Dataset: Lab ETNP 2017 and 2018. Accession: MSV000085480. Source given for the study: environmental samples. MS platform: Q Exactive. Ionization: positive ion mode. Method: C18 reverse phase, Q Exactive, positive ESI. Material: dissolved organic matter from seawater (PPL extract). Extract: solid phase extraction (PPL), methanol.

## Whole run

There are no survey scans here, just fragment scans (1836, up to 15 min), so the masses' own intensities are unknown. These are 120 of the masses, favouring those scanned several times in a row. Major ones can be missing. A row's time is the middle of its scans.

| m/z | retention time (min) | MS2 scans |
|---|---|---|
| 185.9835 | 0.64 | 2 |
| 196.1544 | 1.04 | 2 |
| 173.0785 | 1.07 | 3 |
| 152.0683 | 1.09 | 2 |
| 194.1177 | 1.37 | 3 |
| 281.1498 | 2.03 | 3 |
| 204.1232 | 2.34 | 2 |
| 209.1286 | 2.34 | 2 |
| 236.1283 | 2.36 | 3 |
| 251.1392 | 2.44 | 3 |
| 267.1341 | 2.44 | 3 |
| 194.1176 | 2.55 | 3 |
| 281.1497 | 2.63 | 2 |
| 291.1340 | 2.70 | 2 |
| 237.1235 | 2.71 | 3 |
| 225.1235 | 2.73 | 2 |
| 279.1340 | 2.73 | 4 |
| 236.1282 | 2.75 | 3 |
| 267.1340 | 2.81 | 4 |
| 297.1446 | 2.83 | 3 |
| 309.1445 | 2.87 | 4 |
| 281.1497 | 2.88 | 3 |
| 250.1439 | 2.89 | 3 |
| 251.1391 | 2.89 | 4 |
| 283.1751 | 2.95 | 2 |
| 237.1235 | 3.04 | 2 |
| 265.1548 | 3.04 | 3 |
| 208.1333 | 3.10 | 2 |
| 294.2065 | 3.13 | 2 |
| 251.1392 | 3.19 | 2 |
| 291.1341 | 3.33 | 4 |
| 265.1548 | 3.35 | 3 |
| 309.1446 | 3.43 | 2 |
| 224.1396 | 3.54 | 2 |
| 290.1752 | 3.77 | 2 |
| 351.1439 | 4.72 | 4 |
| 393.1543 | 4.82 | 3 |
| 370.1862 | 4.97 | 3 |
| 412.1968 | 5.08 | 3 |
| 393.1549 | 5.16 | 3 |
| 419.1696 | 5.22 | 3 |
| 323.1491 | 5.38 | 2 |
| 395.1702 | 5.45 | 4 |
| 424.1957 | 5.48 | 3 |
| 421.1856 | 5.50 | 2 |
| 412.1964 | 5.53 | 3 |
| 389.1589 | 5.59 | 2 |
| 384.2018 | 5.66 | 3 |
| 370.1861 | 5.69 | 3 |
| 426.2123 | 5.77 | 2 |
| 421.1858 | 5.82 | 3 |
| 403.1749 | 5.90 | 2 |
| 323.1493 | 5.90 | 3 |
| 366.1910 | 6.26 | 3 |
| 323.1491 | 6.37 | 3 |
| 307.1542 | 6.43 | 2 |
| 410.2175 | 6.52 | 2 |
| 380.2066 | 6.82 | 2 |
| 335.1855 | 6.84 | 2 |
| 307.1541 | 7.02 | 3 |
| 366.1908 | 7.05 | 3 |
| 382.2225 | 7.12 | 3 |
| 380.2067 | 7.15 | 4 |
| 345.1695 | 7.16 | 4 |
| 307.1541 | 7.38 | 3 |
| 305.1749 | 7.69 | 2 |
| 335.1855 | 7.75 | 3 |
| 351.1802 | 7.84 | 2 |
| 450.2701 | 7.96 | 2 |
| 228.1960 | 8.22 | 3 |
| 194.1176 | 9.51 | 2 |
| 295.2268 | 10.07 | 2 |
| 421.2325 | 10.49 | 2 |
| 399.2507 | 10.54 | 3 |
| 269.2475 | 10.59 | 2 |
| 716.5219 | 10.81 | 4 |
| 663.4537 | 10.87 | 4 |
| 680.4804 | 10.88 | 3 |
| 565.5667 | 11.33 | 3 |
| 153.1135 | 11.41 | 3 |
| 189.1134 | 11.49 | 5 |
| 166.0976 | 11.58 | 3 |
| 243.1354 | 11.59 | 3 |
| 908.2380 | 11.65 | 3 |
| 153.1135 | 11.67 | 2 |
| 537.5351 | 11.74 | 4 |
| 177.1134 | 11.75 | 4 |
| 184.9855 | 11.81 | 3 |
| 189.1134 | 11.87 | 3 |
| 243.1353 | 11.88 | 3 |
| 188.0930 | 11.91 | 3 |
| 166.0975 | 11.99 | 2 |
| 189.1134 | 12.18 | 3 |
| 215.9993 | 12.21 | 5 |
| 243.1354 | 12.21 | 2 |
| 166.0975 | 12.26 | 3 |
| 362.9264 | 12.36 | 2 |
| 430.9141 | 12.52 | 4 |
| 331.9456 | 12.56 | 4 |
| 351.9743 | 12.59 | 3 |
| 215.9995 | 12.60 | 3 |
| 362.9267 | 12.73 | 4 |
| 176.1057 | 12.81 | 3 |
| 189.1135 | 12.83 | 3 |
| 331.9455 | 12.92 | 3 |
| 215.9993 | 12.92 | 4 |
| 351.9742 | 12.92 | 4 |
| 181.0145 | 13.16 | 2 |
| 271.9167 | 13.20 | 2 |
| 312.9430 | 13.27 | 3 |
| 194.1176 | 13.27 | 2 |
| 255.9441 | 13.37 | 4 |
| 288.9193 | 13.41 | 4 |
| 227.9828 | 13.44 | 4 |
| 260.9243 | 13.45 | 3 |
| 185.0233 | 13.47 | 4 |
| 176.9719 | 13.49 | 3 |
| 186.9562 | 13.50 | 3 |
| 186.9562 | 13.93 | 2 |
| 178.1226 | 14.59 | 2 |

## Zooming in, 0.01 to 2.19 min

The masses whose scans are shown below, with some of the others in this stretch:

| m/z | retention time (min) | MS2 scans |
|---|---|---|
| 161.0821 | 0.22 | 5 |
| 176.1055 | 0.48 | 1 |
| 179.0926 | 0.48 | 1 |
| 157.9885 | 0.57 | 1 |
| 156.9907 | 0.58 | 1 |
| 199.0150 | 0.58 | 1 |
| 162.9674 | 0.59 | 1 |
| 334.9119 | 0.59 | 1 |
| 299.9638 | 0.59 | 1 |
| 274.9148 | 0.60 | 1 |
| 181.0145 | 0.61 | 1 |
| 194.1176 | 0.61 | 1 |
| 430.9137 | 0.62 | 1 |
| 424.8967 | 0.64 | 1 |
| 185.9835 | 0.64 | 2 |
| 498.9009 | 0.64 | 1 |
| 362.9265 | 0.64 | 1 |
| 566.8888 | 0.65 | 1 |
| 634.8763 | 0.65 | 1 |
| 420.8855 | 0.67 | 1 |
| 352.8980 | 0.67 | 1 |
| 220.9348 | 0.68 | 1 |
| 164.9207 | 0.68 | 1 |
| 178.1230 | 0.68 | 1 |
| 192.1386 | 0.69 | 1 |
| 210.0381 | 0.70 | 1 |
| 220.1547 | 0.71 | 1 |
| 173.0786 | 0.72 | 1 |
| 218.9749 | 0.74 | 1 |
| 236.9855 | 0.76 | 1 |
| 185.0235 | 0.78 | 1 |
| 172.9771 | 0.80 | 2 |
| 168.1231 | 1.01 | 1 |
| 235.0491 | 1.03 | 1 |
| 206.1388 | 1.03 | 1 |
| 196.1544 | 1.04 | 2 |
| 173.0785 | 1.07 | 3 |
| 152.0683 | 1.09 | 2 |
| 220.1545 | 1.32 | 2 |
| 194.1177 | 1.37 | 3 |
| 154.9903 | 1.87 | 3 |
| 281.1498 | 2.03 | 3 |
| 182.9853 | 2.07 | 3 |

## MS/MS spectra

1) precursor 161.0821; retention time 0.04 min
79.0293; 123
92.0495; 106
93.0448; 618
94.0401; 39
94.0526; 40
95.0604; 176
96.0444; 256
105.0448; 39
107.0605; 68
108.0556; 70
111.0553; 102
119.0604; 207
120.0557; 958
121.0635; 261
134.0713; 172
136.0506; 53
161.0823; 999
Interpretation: Composition C8H9N4+; not identified further.
Peak formulas, by exact mass: m/z 79.0293 C4H3N2+ (loss of C4H6N2); m/z 92.0495 C6H6N+ (loss of C2H3N3); m/z 93.0448 C5H5N2+ (loss of C3H4N2); m/z 94.0401 C4H4N3+ (loss of C4H5N); m/z 95.0604 C5H7N2+ (loss of C3H2N2); m/z 105.0448 C6H5N2+ (loss of C2H4N2); m/z 107.0605 C6H7N2+ (loss of C2H2N2); m/z 108.0556 C5H6N3+ (loss of C3H3N); m/z 119.0604 C7H7N2+ (loss of CH2N2); m/z 120.0557 C6H6N3+ (loss of C2H3N); m/z 121.0635 C6H7N3+•; m/z 134.0713 C7H8N3+ (loss of HCN); m/z 161.0823 C8H9N4+ (precursor)

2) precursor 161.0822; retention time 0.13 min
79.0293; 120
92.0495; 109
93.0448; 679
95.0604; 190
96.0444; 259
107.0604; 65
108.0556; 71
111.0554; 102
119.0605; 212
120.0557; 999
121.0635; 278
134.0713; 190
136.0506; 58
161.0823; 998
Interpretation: Composition C8H9N4+; not identified further.
Peak formulas, by exact mass: m/z 79.0293 C4H3N2+ (loss of C4H6N2); m/z 92.0495 C6H6N+ (loss of C2H3N3); m/z 93.0448 C5H5N2+ (loss of C3H4N2); m/z 95.0604 C5H7N2+ (loss of C3H2N2); m/z 107.0604 C6H7N2+ (loss of C2H2N2); m/z 108.0556 C5H6N3+ (loss of C3H3N); m/z 119.0605 C7H7N2+ (loss of CH2N2); m/z 120.0557 C6H6N3+ (loss of C2H3N); m/z 121.0635 C6H7N3+•; m/z 134.0713 C7H8N3+ (loss of HCN); m/z 161.0823 C8H9N4+ (precursor)

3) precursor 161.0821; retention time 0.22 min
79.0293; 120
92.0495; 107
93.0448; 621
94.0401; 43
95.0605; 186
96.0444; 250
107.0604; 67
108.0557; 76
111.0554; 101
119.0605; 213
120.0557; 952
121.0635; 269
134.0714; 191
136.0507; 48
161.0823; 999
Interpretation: Composition C8H9N4+; not identified further.
Peak formulas, by exact mass: m/z 79.0293 C4H3N2+ (loss of C4H6N2); m/z 92.0495 C6H6N+ (loss of C2H3N3); m/z 93.0448 C5H5N2+ (loss of C3H4N2); m/z 94.0401 C4H4N3+ (loss of C4H5N); m/z 95.0605 C5H7N2+ (loss of C3H2N2); m/z 107.0604 C6H7N2+ (loss of C2H2N2); m/z 108.0557 C5H6N3+ (loss of C3H3N); m/z 119.0605 C7H7N2+ (loss of CH2N2); m/z 120.0557 C6H6N3+ (loss of C2H3N); m/z 121.0635 C6H7N3+•; m/z 134.0714 C7H8N3+ (loss of HCN); m/z 161.0823 C8H9N4+ (precursor)

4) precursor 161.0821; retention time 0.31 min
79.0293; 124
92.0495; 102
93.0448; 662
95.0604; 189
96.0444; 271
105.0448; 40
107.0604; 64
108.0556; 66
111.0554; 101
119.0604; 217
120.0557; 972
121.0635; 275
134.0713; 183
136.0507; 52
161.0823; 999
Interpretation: Composition C8H9N4+; not identified further.
Peak formulas, by exact mass: m/z 79.0293 C4H3N2+ (loss of C4H6N2); m/z 92.0495 C6H6N+ (loss of C2H3N3); m/z 93.0448 C5H5N2+ (loss of C3H4N2); m/z 95.0604 C5H7N2+ (loss of C3H2N2); m/z 105.0448 C6H5N2+ (loss of C2H4N2); m/z 107.0604 C6H7N2+ (loss of C2H2N2); m/z 108.0556 C5H6N3+ (loss of C3H3N); m/z 119.0604 C7H7N2+ (loss of CH2N2); m/z 120.0557 C6H6N3+ (loss of C2H3N); m/z 121.0635 C6H7N3+•; m/z 134.0713 C7H8N3+ (loss of HCN); m/z 161.0823 C8H9N4+ (precursor)

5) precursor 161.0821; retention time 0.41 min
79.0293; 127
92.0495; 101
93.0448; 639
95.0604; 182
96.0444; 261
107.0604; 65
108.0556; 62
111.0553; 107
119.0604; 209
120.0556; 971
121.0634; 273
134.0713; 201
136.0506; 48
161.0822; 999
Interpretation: Composition C8H9N4+; not identified further.
Peak formulas, by exact mass: m/z 79.0293 C4H3N2+ (loss of C4H6N2); m/z 92.0495 C6H6N+ (loss of C2H3N3); m/z 93.0448 C5H5N2+ (loss of C3H4N2); m/z 95.0604 C5H7N2+ (loss of C3H2N2); m/z 107.0604 C6H7N2+ (loss of C2H2N2); m/z 108.0556 C5H6N3+ (loss of C3H3N); m/z 119.0604 C7H7N2+ (loss of CH2N2); m/z 120.0556 C6H6N3+ (loss of C2H3N); m/z 121.0634 C6H7N3+•; m/z 134.0713 C7H8N3+ (loss of HCN); m/z 161.0822 C8H9N4+ (precursor)

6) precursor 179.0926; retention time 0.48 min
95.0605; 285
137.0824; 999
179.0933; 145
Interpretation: Likely formula C8H10N4O ([M+H]+, ion C8H11N4O+).
Peak formulas, by exact mass: m/z 95.0605 C5H7N2+ (loss of C3H4N2O); m/z 137.0824 C6H9N4+ (loss of C2H2O); m/z 179.0933 C8H11N4O+ (precursor)

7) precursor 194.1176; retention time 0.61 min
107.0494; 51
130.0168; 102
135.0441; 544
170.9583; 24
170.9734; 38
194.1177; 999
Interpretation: Composition C11H16NO2+; not identified further.
Peak formulas, by exact mass: m/z 107.0494 C7H7O+ (loss of C4H9NO); m/z 135.0441 C8H7O2+ (loss of C3H9N); m/z 194.1177 C11H16NO2+ (precursor)
Structure candidates for C11H16NO2 [M]+, most likely first: (4-carboxyphenyl)methyl-trimethylazanium, C[N+](C)(C)Cc1ccc(C(=O)O)cc1, p=0.38; none of these, p=0.62

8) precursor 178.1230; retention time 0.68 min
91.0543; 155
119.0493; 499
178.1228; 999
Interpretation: Composition C11H16NO+; not identified further.
Peak formulas, by exact mass: m/z 91.0543 C7H7+ (loss of C4H9NO); m/z 119.0493 C8H7O+ (loss of C3H9N); m/z 178.1228 C11H16NO+ (precursor)

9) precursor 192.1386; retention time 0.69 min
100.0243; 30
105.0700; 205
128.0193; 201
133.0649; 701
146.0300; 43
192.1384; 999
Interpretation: Composition C12H18NO+; not identified further.
Peak formulas, by exact mass: m/z 105.0700 C8H9+ (loss of C4H9NO); m/z 133.0649 C9H9O+ (loss of C3H9N); m/z 192.1384 C12H18NO+ (precursor)

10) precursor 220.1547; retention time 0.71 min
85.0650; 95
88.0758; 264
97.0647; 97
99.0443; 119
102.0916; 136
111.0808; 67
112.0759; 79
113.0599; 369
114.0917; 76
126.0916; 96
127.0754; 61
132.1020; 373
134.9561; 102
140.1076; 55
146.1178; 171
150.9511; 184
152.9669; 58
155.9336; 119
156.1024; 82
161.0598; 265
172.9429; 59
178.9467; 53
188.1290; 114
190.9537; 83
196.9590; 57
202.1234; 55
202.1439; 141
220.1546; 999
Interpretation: Composition C10H22NO4+; not identified further.
Peak formulas, by exact mass: m/z 85.0650 C5H9O+ (loss of C5H13NO3); m/z 88.0758 C4H10NO+ (loss of C6H12O3); m/z 97.0647 C6H9O+; m/z 99.0443 C5H7O2+; m/z 102.0916 C5H12NO+ (loss of C5H10O3); m/z 111.0808 C7H11O+; m/z 112.0759 C6H10NO+; m/z 113.0599 C6H9O2+; m/z 114.0917 C6H12NO+ (loss of C4H10O3); m/z 126.0916 C7H12NO+; m/z 127.0754 C7H11O2+; m/z 132.1020 C6H14NO2+ (loss of C4H8O2); m/z 140.1076 C8H14NO+; m/z 146.1178 C7H16NO2+ (loss of C3H6O2); m/z 156.1024 C8H14NO2+; m/z 188.1290 C9H18NO3+ (loss of CH4O); m/z 202.1439 C10H20NO3+ (loss of H2O); m/z 220.1546 C10H22NO4+ (precursor)

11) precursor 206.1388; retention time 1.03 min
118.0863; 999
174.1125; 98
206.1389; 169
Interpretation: Composition C9H20NO4+; not identified further.
Peak formulas, by exact mass: m/z 118.0863 C5H12NO2+ (loss of C4H8O2); m/z 174.1125 C8H16NO3+ (loss of CH4O); m/z 206.1389 C9H20NO4+ (precursor)

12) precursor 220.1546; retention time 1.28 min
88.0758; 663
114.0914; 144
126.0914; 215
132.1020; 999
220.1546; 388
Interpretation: Composition C10H22NO4+; not identified further.
Peak formulas, by exact mass: m/z 88.0758 C4H10NO+ (loss of C6H12O3); m/z 114.0914 C6H12NO+ (loss of C4H10O3); m/z 126.0914 C7H12NO+; m/z 132.1020 C6H14NO2+ (loss of C4H8O2); m/z 220.1546 C10H22NO4+ (precursor)

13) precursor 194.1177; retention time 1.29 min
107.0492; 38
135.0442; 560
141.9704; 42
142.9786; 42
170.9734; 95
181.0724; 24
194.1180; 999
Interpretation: Composition C11H16NO2+; not identified further.
Peak formulas, by exact mass: m/z 107.0492 C7H7O+ (loss of C4H9NO); m/z 135.0442 C8H7O2+ (loss of C3H9N); m/z 194.1180 C11H16NO2+ (precursor)

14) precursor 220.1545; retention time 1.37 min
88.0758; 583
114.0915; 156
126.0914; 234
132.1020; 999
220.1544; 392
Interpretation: Composition C10H22NO4+; not identified further.
Peak formulas, by exact mass: m/z 88.0758 C4H10NO+ (loss of C6H12O3); m/z 114.0915 C6H12NO+ (loss of C4H10O3); m/z 126.0914 C7H12NO+; m/z 132.1020 C6H14NO2+ (loss of C4H8O2); m/z 220.1544 C10H22NO4+ (precursor)

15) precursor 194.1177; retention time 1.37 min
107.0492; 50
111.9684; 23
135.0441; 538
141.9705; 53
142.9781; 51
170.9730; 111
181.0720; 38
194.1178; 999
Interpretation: Composition C11H16NO2+; not identified further.
Peak formulas, by exact mass: m/z 107.0492 C7H7O+ (loss of C4H9NO); m/z 135.0441 C8H7O2+ (loss of C3H9N); m/z 194.1178 C11H16NO2+ (precursor)

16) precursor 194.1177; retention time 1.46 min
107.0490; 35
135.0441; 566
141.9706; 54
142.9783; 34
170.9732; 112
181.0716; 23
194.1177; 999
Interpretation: Composition C11H16NO2+; not identified further.
Peak formulas, by exact mass: m/z 107.0490 C7H7O+ (loss of C4H9NO); m/z 135.0441 C8H7O2+ (loss of C3H9N); m/z 194.1177 C11H16NO2+ (precursor)
Structure candidates for C11H16NO2 [M]+, most likely first: (4-carboxyphenyl)methyl-trimethylazanium, C[N+](C)(C)Cc1ccc(C(=O)O)cc1, p=0.38; none of these, p=0.62

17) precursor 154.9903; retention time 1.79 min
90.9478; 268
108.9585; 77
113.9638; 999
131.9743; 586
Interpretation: Probably not a sample metabolite as such: iron adduct ion, FeC4H7N2O+.

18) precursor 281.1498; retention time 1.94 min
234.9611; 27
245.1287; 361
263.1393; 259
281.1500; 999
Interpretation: Composition C14H21N2O4+; not identified further.
Peak formulas, by exact mass: m/z 245.1287 C14H17N2O2+ (loss of 2 H2O); m/z 263.1393 C14H19N2O3+ (loss of H2O); m/z 281.1500 C14H21N2O4+ (precursor)
Structure candidates for C14H20N2O4 [M+H]+, most likely first: NCCCC(NC(Cc1ccccc1)C(=O)O)C(=O)O, p=0.16; 2,5-bis(propylamino)terephthalic acid, CCCNc1cc(C(=O)O)c(NCCC)cc1C(=O)O, p=0.09; none of these, p=0.75

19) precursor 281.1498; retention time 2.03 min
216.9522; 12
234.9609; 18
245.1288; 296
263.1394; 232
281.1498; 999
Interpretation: Composition C14H21N2O4+; not identified further.
Peak formulas, by exact mass: m/z 245.1288 C14H17N2O2+ (loss of 2 H2O); m/z 263.1394 C14H19N2O3+ (loss of H2O); m/z 281.1498 C14H21N2O4+ (precursor)
Structure candidates for C14H20N2O4 [M+H]+, most likely first: NCCCC(NC(Cc1ccccc1)C(=O)O)C(=O)O, p=0.16; 2,5-bis(propylamino)terephthalic acid, CCCNc1cc(C(=O)O)c(NCCC)cc1C(=O)O, p=0.09; none of these, p=0.75

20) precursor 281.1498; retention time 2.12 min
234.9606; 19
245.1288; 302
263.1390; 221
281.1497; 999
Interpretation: Composition C14H21N2O4+; not identified further.
Peak formulas, by exact mass: m/z 245.1288 C14H17N2O2+ (loss of 2 H2O); m/z 263.1390 C14H19N2O3+ (loss of H2O); m/z 281.1497 C14H21N2O4+ (precursor)
Structure candidates for C14H20N2O4 [M+H]+, most likely first: NCCCC(NC(Cc1ccccc1)C(=O)O)C(=O)O, p=0.16; 2,5-bis(propylamino)terephthalic acid, CCCNc1cc(C(=O)O)c(NCCC)cc1C(=O)O, p=0.09; none of these, p=0.75

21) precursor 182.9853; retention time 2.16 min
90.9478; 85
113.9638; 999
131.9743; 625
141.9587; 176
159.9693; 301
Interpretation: Likely inorganic or metal-containing ion.

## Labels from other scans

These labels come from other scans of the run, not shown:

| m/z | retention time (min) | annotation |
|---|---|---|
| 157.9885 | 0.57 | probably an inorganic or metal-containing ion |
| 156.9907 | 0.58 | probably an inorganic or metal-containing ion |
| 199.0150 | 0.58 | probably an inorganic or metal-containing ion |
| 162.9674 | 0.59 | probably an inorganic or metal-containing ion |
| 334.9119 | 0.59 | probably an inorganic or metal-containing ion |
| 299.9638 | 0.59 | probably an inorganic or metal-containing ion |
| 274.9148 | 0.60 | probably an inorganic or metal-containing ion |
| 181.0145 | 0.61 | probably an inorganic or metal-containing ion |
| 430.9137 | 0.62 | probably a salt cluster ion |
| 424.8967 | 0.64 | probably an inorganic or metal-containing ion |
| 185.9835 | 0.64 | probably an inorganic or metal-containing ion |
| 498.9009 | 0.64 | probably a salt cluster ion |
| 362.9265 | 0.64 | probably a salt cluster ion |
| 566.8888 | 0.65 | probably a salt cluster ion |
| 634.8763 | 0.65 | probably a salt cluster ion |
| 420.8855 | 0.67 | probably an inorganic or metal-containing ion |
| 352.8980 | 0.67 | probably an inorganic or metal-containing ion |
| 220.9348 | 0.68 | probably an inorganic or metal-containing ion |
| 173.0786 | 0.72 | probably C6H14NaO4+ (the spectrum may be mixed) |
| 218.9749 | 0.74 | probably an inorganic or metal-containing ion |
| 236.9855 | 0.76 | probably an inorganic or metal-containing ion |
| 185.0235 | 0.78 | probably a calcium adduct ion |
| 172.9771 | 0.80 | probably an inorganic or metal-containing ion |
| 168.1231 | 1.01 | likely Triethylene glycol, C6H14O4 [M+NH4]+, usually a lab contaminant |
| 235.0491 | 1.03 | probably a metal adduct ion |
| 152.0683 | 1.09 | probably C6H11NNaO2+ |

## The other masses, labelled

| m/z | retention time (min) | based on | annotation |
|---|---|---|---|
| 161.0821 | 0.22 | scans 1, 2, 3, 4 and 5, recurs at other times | C8H9N4+ (perhaps background, or a peak's tail) |
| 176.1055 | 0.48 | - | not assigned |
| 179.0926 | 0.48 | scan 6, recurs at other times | probably C8H10N4O [M+H]+ (perhaps background, or a peak's tail) |
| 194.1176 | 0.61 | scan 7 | C11H16NO2+ |
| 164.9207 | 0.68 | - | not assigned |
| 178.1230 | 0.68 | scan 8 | C11H16NO+ |
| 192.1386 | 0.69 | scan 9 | C12H18NO+ |
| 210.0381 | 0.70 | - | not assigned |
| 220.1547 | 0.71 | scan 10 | C10H22NO4+ |
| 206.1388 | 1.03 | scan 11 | C9H20NO4+ |
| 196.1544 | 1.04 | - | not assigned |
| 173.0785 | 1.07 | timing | probably [M+Na]+ of the molecule that gives 168.1231 (likely Triethylene glycol), usually a lab contaminant |
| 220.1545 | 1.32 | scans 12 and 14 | C10H22NO4+ |
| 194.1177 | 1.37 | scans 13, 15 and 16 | C11H16NO2+ |
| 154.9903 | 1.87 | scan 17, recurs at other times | probably an iron adduct ion (perhaps background, or a peak's tail) |
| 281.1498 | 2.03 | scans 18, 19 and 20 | C14H21N2O4+ |
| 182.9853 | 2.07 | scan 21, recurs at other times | probably an inorganic or metal-containing ion (perhaps background, or a peak's tail) |

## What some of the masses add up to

- At 1.01 min, 2 masses probably come from one molecule, likely Triethylene glycol (C6H14O4), usually a lab contaminant: 168.1231 [M+NH4]+ and 173.0785 [M+Na]+.